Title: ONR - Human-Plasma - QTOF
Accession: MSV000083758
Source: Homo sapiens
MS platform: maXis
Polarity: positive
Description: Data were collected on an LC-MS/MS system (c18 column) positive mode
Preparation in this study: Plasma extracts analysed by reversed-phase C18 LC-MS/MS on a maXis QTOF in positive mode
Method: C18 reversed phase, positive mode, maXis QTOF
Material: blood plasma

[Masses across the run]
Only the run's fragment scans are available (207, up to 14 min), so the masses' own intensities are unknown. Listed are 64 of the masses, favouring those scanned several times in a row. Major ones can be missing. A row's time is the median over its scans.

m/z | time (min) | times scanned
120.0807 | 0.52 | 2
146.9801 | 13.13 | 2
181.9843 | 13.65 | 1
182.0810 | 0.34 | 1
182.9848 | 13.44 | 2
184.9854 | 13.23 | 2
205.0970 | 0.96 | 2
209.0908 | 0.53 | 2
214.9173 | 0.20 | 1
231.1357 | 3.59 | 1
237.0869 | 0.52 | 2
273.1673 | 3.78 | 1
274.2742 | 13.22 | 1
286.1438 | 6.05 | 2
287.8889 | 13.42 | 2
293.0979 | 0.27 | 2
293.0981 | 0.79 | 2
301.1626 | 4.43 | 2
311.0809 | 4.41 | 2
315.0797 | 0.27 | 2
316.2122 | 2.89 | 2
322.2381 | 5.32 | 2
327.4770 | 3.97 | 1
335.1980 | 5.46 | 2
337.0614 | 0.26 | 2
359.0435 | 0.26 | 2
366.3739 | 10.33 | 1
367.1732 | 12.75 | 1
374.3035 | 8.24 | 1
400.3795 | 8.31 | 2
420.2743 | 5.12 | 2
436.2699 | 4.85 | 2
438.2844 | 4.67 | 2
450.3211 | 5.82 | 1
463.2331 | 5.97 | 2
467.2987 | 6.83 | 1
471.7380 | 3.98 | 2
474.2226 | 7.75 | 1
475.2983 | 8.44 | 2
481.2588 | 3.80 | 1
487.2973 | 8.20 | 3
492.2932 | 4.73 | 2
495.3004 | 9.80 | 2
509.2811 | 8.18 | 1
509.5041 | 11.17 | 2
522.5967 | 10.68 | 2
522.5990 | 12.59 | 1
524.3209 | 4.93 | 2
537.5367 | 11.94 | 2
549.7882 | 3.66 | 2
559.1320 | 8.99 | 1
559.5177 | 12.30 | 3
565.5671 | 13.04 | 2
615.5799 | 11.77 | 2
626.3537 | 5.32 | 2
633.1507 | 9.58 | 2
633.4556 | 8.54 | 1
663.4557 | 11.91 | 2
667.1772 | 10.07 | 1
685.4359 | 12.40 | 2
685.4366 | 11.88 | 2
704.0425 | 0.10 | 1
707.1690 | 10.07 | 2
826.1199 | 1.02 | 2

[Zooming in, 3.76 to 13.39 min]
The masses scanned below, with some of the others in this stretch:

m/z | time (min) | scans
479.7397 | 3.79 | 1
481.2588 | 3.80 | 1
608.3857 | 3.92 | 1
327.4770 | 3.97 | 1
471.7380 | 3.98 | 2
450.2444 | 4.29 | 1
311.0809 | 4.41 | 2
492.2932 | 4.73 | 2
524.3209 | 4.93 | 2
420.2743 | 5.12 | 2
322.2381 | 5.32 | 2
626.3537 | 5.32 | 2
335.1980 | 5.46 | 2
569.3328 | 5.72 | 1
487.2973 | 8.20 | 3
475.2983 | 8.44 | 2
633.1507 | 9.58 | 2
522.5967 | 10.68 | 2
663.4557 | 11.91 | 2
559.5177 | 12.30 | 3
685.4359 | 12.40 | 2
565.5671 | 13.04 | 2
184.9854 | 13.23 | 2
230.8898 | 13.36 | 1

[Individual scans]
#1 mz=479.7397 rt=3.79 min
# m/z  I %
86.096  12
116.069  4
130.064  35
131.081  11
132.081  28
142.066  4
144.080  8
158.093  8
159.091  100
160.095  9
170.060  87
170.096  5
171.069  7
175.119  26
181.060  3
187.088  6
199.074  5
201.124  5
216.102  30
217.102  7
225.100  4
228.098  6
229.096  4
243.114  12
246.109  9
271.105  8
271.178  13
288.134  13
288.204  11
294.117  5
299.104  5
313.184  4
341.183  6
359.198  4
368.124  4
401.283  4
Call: Low-mass fragments fit 170.096 C12H12N+, 159.091 C10H11N2+, 144.080 C10H10N+, 132.081 C9H10N+, 131.081 C5H11N2O2+, 130.064 C9H8N+, 86.096 C5H12N+. Possible markers: 159.091 (tryptophan immonium), 130.064 (indole methylene).

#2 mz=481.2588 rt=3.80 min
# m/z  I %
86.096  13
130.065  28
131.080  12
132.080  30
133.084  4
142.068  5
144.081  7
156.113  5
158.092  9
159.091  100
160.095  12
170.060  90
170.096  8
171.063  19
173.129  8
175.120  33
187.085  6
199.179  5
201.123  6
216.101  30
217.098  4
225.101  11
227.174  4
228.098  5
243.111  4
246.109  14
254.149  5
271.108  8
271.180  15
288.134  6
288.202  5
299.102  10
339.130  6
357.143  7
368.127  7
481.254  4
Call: Low-mass fragments fit 170.096 C12H12N+, 159.091 C10H11N2+, 158.092 C6H12N3O2+, 144.081 C10H10N+, 132.080 C9H10N+, 130.065 C9H8N+, 86.096 C5H12N+. Possible markers: 159.091 (tryptophan immonium), 130.065 (indole methylene).

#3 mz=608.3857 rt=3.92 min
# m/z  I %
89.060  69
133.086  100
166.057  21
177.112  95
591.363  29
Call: [M+NH4]+ of C26H54O14, probably HO-PEG13-OH, OCCOCCOCCOCCOCCOCCOCCOCCOCCOCCOCCOCCOCCO. Estimated probability 0.74. Class: Organooxygen compounds.
Possible structures for C26H54O14 [M+NH4]+ (probability):
HO-PEG13-OH, OCCOCCOCCOCCOCCOCCOCCOCCOCCOCCOCCOCCOCCO: 74%
other: 26%
Peak assignments:
177.112 = C8H17O4+ (*CCOCCOCCOCCO)
133.086 = C6H13O3+ (*CCOCCOCCO)
89.060 = C4H9O2+ (*CCOCCO)

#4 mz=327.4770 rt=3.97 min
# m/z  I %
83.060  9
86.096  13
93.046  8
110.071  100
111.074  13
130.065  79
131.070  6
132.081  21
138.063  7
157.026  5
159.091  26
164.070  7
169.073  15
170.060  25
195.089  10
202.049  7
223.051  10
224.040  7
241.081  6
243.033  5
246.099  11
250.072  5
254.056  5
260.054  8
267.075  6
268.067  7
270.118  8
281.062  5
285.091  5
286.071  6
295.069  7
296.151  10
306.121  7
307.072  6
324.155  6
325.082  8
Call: Low-mass fragments fit 86.096 C5H12N+, 83.060 C4H7N2+.

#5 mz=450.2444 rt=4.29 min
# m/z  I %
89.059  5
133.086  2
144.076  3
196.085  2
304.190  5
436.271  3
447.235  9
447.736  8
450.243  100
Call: Low-mass fragments fit 144.076 C5H10N3O2+, 133.086 C6H13O3+. Possible markers: 133.086 (polyethylene glycol unit).

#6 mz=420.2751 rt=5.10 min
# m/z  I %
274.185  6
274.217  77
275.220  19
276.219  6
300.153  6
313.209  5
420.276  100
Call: Tentative composition C24H38NO5+. This scan alone may not settle the call. Estimated probability 0.81.
Peak assignments:
420.276 = C24H38NO5+ precursor
274.217 = C18H28NO+ (C6H10O4 lost)

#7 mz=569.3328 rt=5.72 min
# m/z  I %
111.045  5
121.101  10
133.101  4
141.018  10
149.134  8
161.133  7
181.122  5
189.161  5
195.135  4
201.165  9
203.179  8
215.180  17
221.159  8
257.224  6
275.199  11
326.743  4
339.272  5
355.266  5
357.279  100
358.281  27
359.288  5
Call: Likely CC(CCC(=O)O)C1CCC2C3C(O)CC4CC(OC5OC(C(=O)O)C(O)C(O)C5O)CCC4(C)C3CCC12C or a close isomer (C30H48O10, [M+H]+). Estimated probability 0.81. Class: Steroids and steroid derivatives.
Peak assignments:
357.279 = C24H37O2+
275.199 = C18H27O2+
215.180 = C16H23+
203.179 = C15H23+
181.122 = C11H17O2+
161.133 = C12H17+
141.018 = C6H5O4+
133.101 = C10H13+
121.101 = C9H13+

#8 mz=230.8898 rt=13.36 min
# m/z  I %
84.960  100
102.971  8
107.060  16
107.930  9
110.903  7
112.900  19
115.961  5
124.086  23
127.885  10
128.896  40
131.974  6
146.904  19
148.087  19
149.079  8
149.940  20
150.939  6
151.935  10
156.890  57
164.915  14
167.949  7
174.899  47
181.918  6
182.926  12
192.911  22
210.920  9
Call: Likely inorganic or metal-containing ion. Estimated probability 0.80.

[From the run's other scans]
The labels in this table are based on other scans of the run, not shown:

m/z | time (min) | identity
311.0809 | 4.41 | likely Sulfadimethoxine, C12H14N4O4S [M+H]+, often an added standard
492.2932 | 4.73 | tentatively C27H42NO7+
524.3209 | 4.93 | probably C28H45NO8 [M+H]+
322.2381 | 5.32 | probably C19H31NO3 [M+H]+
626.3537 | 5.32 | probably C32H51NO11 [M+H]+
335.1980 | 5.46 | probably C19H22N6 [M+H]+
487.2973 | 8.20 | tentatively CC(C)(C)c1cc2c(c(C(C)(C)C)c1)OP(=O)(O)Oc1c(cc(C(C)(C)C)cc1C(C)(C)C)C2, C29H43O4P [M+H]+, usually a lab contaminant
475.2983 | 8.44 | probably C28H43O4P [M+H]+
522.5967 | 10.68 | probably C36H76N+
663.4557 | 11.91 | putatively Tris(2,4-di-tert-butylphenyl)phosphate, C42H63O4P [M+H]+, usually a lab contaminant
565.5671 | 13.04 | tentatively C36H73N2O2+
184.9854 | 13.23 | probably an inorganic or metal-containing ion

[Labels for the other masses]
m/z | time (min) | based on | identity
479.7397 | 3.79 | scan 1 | unknown
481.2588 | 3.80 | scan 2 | unknown
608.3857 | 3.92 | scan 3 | likely HO-PEG13-OH, C26H54O14 [M+NH4]+, usually a lab contaminant
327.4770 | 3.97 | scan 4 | unknown
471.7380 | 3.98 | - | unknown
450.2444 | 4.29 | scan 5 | unknown
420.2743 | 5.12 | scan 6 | tentatively C24H38NO5+
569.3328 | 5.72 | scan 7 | likely CC(CCC(=O)O)C1CCC2C3C(O)CC4CC(OC5OC(C(=O)O)C(O)C(O)C5O)CCC4(C)C3CCC12C or an isomer, C30H48O10 [M+H]+
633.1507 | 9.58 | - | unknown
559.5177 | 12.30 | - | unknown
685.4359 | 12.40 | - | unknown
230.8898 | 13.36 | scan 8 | probably an inorganic or metal-containing ion